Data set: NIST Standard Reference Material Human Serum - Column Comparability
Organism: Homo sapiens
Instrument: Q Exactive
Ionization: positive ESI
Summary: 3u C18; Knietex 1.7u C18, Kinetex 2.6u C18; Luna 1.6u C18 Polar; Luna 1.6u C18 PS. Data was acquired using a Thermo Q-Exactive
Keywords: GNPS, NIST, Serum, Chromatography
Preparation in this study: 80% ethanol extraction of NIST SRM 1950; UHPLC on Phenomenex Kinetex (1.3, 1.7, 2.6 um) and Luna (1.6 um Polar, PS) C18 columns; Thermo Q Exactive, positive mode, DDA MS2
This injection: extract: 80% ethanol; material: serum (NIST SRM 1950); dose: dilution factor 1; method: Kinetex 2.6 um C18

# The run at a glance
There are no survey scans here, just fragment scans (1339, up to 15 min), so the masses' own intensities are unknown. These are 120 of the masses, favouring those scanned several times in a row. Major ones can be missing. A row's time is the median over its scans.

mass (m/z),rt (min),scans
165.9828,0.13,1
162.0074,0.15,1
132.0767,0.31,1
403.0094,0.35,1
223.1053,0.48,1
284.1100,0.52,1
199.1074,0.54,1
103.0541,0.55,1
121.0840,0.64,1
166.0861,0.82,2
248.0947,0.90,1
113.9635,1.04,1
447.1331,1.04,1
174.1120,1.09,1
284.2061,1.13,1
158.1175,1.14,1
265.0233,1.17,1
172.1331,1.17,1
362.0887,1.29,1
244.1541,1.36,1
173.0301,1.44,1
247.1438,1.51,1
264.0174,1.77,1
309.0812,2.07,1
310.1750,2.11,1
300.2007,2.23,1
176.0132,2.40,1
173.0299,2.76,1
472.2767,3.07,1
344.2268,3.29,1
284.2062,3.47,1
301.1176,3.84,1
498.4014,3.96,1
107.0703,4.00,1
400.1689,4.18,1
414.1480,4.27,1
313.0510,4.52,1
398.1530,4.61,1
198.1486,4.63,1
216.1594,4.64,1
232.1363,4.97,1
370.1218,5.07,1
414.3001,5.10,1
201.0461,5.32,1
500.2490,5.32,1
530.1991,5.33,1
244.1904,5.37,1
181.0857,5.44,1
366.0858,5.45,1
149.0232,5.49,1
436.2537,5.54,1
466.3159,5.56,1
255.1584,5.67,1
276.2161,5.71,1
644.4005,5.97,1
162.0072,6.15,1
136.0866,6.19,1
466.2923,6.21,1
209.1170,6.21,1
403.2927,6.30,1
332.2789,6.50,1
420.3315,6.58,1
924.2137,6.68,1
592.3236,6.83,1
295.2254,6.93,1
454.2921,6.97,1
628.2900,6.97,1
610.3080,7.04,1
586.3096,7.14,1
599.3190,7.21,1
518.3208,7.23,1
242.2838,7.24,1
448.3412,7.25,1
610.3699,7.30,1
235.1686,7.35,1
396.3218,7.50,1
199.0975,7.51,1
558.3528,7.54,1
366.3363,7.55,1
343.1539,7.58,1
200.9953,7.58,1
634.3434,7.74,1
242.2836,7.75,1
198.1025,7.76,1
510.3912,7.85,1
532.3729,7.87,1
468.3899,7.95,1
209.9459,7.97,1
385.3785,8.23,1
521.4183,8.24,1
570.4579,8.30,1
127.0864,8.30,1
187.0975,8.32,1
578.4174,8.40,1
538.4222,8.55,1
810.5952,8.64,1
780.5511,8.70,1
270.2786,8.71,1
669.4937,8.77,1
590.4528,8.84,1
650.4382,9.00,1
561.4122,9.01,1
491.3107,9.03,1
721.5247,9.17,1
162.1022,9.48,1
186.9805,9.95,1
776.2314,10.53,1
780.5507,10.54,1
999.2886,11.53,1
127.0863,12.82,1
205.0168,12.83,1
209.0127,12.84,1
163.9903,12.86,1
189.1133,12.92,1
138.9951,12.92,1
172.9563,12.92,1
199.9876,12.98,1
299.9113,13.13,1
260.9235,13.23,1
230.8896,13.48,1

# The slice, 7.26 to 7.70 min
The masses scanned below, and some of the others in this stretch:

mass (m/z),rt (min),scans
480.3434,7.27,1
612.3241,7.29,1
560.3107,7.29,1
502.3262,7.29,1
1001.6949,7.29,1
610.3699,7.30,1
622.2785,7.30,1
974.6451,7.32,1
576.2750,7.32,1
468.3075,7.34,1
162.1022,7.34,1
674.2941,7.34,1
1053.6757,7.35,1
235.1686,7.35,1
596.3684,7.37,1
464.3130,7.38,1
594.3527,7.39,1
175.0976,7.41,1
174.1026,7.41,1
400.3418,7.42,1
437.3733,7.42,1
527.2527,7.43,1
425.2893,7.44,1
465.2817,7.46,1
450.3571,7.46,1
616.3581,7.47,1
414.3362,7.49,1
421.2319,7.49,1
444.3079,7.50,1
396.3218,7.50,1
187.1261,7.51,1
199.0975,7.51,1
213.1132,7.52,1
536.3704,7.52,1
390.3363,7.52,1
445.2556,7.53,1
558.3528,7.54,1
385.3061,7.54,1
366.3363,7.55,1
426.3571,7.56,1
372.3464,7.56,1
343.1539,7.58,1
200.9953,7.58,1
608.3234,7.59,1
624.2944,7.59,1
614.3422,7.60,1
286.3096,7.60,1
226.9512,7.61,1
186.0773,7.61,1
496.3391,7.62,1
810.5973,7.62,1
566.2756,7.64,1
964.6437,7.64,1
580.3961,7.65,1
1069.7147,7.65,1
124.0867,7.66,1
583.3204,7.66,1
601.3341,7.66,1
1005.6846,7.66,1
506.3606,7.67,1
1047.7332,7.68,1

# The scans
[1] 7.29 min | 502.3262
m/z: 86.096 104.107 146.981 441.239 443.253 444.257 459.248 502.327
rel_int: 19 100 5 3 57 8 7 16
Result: Ion C24H50NNaO6P+, likely [M+Na]+ of C24H50NO6P; structure open. Class: Glycerophospholipids.
Annotated peaks: 502.327: C24H50NNaO6P+ precursor; 443.253: C21H41NaO6P+ (C3H9N lost); 146.981: C2H5NaO4P+; 104.107: C5H14NO+; 86.096: C5H12N+

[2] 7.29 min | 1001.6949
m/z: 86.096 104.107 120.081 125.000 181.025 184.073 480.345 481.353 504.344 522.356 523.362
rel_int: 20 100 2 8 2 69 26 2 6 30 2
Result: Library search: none. No confident formula. Fragments with one fitting formula: 104.107 C5H14NO+, 86.096 C5H12N+. Commonly read as 104.107 (choline), though other structures fit.

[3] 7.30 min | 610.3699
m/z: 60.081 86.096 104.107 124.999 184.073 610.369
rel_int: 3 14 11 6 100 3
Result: A weak lead: PC 21:1;O2, C29H56NO10P, [M+H]+.
Annotated peaks: 610.369: C29H57NO10P+ precursor; 184.073: C5H15NO4P+; 124.999: C2H6O4P+; 104.107: C5H14NO+; 86.096: C5H12N+

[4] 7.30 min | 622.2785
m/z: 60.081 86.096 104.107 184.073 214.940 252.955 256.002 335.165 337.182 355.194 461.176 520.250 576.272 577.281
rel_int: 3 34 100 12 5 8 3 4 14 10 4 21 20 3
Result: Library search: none. No confident formula. Mass differences fit CH2O2 to 576.272. Fragments with one fitting formula: 104.107 C5H14NO+, 86.096 C5H12N+. Commonly read as 104.107 (choline), though other structures fit.

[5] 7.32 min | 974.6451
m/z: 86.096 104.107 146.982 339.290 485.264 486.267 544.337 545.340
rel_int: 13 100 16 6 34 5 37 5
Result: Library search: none. No confident formula. Fragments with one fitting formula: 104.107 C5H14NO+, 86.096 C5H12N+. Commonly read as 104.107 (choline), though other structures fit.

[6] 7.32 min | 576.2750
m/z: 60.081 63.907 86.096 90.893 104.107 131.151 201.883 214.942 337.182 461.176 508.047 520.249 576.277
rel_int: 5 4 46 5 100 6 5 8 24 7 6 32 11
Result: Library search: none. Ranked ion formulas (unconfirmed): C37H38NO5+, score 0.20. Fragments with one fitting formula: 104.107 C5H14NO+, 86.096 C5H12N+, 60.081 C3H10N+. Commonly read as 104.107 (choline), 86.096 (leucine or isoleucine immonium), though other structures fit.

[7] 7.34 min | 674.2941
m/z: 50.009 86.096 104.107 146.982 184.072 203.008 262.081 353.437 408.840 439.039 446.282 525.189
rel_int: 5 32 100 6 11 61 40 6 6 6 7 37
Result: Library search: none. No confident formula. Fragments with one fitting formula: 104.107 C5H14NO+, 86.096 C5H12N+. Commonly read as 104.107 (choline), though other structures fit.

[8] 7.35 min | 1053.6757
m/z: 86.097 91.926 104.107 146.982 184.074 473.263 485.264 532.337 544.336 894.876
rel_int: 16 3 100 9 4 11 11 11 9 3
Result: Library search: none. No confident formula. Fragments with one fitting formula: 104.107 C5H14NO+, 86.097 C5H12N+. Commonly read as 104.107 (choline), though other structures fit.

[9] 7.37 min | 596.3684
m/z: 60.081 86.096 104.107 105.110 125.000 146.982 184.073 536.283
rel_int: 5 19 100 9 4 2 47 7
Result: A weak lead: LPC 24:6, C32H54NO7P, [M+H]+.
Annotated peaks: 184.073: C5H15NO4P+; 125.000: C2H6O4P+; 104.107: C5H14NO+; 86.096: C5H12N+; 60.081: C3H10N+

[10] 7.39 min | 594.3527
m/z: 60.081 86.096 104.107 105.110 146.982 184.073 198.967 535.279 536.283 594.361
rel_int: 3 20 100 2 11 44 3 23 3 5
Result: A weak lead: LPC 22:4, C30H54NO7P, [M+Na]+.
Annotated peaks: 535.279: C27H45NaO7P+ (C3H9N lost); 146.982: C2H5NaO4P+; 104.107: C5H14NO+; 86.096: C5H12N+

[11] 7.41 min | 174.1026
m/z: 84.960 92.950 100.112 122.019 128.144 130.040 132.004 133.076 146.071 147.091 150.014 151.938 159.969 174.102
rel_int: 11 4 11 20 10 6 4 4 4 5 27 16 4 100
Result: Best ion formula, uncertain: C10H12N3+. This spectrum alone may not be enough to confirm it.

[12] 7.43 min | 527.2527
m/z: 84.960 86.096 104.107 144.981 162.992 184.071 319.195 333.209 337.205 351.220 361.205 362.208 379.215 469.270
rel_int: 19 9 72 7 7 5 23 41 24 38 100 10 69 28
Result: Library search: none. No confident formula. Mass differences fit C6H8O6 to 351.220. Fragments with one fitting formula: 104.107 C5H14NO+, 86.096 C5H12N+. Commonly read as 104.107 (choline), though other structures fit.

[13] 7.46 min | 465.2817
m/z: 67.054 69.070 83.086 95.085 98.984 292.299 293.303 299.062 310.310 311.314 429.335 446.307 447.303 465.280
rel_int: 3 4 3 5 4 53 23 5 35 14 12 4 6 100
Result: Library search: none. No confident formula. Fragments with one fitting formula: 95.085 C7H11+, 83.086 C6H11+, 69.070 C5H9+, 67.054 C5H7+.

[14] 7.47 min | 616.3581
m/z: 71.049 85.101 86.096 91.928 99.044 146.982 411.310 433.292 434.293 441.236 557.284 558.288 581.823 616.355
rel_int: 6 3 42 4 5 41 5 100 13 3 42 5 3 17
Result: A weak lead: PC 21:1;O, C29H56NO9P, [M+Na]+.
Annotated peaks: 616.355: C29H56NNaO9P+ precursor; 557.284: C26H47NaO9P+ (C3H9N lost); 433.292: C24H42NaO5+; 411.310: C24H43O5+; 146.982: C2H5NaO4P+; 99.044: C5H7O2+; 86.096: C5H12N+; 71.049: C4H7O+

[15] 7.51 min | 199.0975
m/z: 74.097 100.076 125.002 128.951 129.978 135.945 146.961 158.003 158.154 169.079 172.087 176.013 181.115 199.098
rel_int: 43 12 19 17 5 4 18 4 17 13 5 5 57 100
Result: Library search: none. No confident formula.

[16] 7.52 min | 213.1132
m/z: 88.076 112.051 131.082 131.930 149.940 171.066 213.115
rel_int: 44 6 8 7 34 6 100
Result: Reads as inorganic or metal-containing ion. This scan alone may not settle the call.

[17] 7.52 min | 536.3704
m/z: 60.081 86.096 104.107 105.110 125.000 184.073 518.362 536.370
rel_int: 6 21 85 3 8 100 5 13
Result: Lipid: LPC 19:1 (C27H54NO7P, [M+H]+).
Annotated peaks: 536.370: C27H55NO7P+ precursor; 518.362: C27H53NO6P+ (H2O lost); 184.073: C5H15NO4P+; 125.000: C2H6O4P+; 104.107: C5H14NO+; 86.096: C5H12N+; 60.081: C3H10N+

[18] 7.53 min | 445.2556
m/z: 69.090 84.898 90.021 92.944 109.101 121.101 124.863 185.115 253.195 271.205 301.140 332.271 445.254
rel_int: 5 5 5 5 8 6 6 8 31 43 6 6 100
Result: Best ion formula, uncertain: C24H38NaO6+.
Annotated peaks: 445.254: C24H38NaO6+ precursor; 332.271: C22H36O2+•; 301.140: C16H22NaO4+; 271.205: C19H27O+; 253.195: C19H25+; 185.115: C8H18NaO3+; 121.101: C9H13+; 109.101: C8H13+

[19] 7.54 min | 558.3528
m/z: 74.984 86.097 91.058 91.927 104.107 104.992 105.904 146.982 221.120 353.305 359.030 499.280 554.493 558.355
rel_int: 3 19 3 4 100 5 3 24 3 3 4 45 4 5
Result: Elutes with scan 17, and the two masses fit one molecule, C27H54NO7P, as [M+H]+ there and [M+Na]+ here. A weak lead: LPC 19:1, C27H54NO7P, [M+Na]+.
Annotated peaks: 558.355: C27H54NNaO7P+ precursor; 499.280: C24H45NaO7P+ (C3H9N lost); 146.982: C2H5NaO4P+; 104.107: C5H14NO+; 86.097: C5H12N+

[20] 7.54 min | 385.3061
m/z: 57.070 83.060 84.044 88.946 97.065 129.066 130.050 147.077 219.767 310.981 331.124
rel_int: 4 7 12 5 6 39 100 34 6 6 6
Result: [M+H]+ of C21H40N2O4; probably Gln-C16:0, CCCCCCCCCCCCCCCC(=O)NC(CCC(N)=O)C(=O)O or a near isomer. Class: Carboxylic acids and derivatives.
Annotated peaks: 147.077: C5H11N2O3+; 130.050: C5H8NO3+; 129.066: C5H9N2O2+; 97.065: C6H9O+; 84.044: C4H6NO+; 83.060: C4H7N2+; 57.070: C4H9+

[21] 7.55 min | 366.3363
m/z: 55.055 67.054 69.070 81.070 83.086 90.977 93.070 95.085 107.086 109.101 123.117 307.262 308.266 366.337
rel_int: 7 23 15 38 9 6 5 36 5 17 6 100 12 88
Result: A weak lead: FA 18:2 ester of choline, C23H44NO2, [M]+.
Annotated peaks: 366.337: C23H44NO2+ precursor; 307.262: C20H35O2+ (C3H9N lost); 123.117: C9H15+; 109.101: C8H13+; 107.086: C8H11+; 95.085: C7H11+; 93.070: C7H9+; 83.086: C6H11+; 81.070: C6H9+; 69.070: C5H9+; 67.054: C5H7+; 55.055: C4H7+

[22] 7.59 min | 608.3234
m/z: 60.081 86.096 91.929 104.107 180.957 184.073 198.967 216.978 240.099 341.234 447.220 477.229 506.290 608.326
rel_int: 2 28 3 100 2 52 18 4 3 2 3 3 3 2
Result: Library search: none. No confident formula. Fragments with one fitting formula: 104.107 C5H14NO+, 86.096 C5H12N+. Commonly read as 104.107 (choline), though other structures fit.

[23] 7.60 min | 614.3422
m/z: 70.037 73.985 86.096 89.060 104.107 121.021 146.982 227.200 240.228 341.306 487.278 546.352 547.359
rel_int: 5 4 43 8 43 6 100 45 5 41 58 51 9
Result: Best ion formula, uncertain: C29H54NNaO9P+. Another ion of the same compound would help confirm this.
Annotated peaks: 487.278: C23H45NaO7P+; 341.306: C21H41O3+; 227.200: C14H27O2+; 146.982: C2H5NaO4P+; 104.107: C5H14NO+; 89.060: C4H9O2+; 86.096: C5H12N+

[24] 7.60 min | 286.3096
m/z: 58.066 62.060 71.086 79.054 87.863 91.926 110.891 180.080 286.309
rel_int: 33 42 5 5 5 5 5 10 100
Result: Best ion formula, uncertain: C18H40NO+.
Annotated peaks: 286.309: C18H40NO+ precursor; 71.086: C5H11+; 62.060: C2H8NO+; 58.066: C3H8N+
Structure candidates, most likely first: 3-ethyl-N,N,7,11-tetramethyldodecan-1-amine oxide, CCC(CCCC(C)CCCC(C)C)CC[N+](C)(C)[O-] as [M+H]+ 0.08; N,N,4,8,12-pentamethyltridecan-1-amine oxide, CC(C)CCCC(C)CCCC(C)CCC[N+](C)(C)[O-] as [M+H]+ 0.04; (3-ethyl-7,11-dimethyldodecyl)-hydroxy-dimethylazanium, CCC(CCCC(C)CCCC(C)C)CC[N+](C)(C)O as [M]+ 0.04; none of these 0.84

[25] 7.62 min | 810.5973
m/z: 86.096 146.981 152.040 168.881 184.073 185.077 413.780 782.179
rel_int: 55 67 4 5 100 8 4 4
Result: Ion C46H85NO8P+, likely [M+H]+ of C46H84NO8P; structure open. Class: Glycerophospholipids. This scan alone may not settle the call.
Annotated peaks: 184.073: C5H15NO4P+; 86.096: C5H12N+

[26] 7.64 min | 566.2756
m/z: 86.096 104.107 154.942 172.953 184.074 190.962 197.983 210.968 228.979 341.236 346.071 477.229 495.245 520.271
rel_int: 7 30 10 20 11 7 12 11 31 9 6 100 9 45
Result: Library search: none. No confident formula. Mass differences fit CH2O2 to 520.271. Fragments with one fitting formula: 104.107 C5H14NO+, 86.096 C5H12N+. Commonly read as 104.107 (choline), though other structures fit.

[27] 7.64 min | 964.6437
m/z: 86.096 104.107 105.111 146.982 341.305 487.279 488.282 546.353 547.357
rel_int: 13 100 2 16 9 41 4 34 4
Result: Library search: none. No confident formula. Fragments with one fitting formula: 104.107 C5H14NO+, 86.096 C5H12N+. Commonly read as 104.107 (choline), though other structures fit.

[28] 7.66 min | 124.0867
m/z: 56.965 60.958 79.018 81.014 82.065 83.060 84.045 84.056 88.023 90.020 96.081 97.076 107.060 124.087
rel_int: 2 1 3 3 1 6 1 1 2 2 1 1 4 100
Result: Composition C6H10N3+; not identified further.

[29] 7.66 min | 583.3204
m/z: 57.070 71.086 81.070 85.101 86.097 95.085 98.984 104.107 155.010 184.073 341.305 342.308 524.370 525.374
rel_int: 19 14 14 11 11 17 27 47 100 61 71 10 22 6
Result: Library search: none. No confident formula. Fragments with one fitting formula: 104.107 C5H14NO+, 95.085 C7H11+, 86.097 C5H12N+, 85.101 C6H13+, 81.070 C6H9+, 71.086 C5H11+, 57.070 C4H9+. Commonly read as 104.107 (choline), though other structures fit.

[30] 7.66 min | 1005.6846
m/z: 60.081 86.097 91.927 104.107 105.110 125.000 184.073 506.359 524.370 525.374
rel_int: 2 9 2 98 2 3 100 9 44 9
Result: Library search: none. No confident formula. Fragments with one fitting formula: 104.107 C5H14NO+, 86.097 C5H12N+. Commonly read as 104.107 (choline), though other structures fit.

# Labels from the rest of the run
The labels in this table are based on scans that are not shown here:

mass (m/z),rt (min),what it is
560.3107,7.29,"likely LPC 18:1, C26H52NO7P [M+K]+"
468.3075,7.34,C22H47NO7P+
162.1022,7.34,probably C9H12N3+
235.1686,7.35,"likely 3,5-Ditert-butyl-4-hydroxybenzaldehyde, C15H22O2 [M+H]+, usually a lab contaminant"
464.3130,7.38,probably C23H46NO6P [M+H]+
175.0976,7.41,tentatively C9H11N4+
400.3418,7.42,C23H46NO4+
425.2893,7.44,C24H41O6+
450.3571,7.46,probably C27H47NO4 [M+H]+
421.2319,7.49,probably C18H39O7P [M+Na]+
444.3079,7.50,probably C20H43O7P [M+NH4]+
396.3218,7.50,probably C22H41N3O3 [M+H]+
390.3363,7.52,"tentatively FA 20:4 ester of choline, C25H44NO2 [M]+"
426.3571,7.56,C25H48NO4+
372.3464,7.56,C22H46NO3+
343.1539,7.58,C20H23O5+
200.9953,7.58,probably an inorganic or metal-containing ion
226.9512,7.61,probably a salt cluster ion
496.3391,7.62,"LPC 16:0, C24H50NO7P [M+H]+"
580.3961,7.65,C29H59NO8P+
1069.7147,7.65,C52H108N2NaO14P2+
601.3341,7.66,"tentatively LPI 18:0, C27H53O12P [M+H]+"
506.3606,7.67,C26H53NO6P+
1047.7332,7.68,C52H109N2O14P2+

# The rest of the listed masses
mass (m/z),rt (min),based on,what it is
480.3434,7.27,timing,probably [M+H]+ of the molecule that gives 502.3262 (C24H50NO6P)
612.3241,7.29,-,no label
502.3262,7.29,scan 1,probably C24H50NO6P [M+Na]+
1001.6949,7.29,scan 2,no label
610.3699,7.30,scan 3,"tentatively PC 21:1;O2, C29H56NO10P [M+H]+"
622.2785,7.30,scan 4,no label
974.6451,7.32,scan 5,no label
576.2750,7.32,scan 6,no label
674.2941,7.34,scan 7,no label
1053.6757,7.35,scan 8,no label
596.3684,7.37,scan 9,"tentatively LPC 24:6, C32H54NO7P [M+H]+"
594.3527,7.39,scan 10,"tentatively LPC 22:4, C30H54NO7P [M+Na]+"
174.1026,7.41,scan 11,tentatively C10H12N3+
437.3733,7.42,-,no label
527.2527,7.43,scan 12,no label
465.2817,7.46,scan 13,no label
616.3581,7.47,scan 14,"tentatively PC 21:1;O, C29H56NO9P [M+Na]+"
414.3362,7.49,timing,probably [M+H-2H2O]+ of the molecule that gives 450.3571 (C27H47NO4)
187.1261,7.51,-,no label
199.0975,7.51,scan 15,no label
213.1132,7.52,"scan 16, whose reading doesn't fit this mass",no label
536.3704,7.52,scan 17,"LPC 19:1, C27H54NO7P [M+H]+"
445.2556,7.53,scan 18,tentatively C24H38NaO6+
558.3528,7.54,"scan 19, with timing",probably [M+Na]+ of the molecule that gives 536.3704 (LPC 19:1)
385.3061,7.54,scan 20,"likely Gln-C16:0 or an isomer, C21H40N2O4 [M+H]+"
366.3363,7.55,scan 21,"tentatively FA 18:2 ester of choline, C23H44NO2 [M]+"
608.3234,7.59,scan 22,no label
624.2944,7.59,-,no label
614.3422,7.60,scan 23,tentatively C29H54NNaO9P+
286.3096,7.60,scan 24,tentatively C18H40NO+
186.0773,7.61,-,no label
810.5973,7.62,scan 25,probably C46H84NO8P [M+H]+
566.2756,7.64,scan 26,no label
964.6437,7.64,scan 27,no label
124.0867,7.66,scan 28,probably C6H10N3+
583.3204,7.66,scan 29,no label
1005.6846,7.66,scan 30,no label

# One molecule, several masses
- At 7.29 min, 2 masses probably come from one molecule, C24H50NO6P: 502.3262 [M+Na]+ and 480.3434 [M+H]+.
- At 7.46 min, 2 masses probably come from one molecule, C27H47NO4: 450.3571 [M+H]+ and 414.3362 [M+H-2H2O]+.
- At 7.52 min, 2 masses probably come from one molecule, LPC 19:1 (C27H54NO7P): 536.3704 [M+H]+ and 558.3528 [M+Na]+.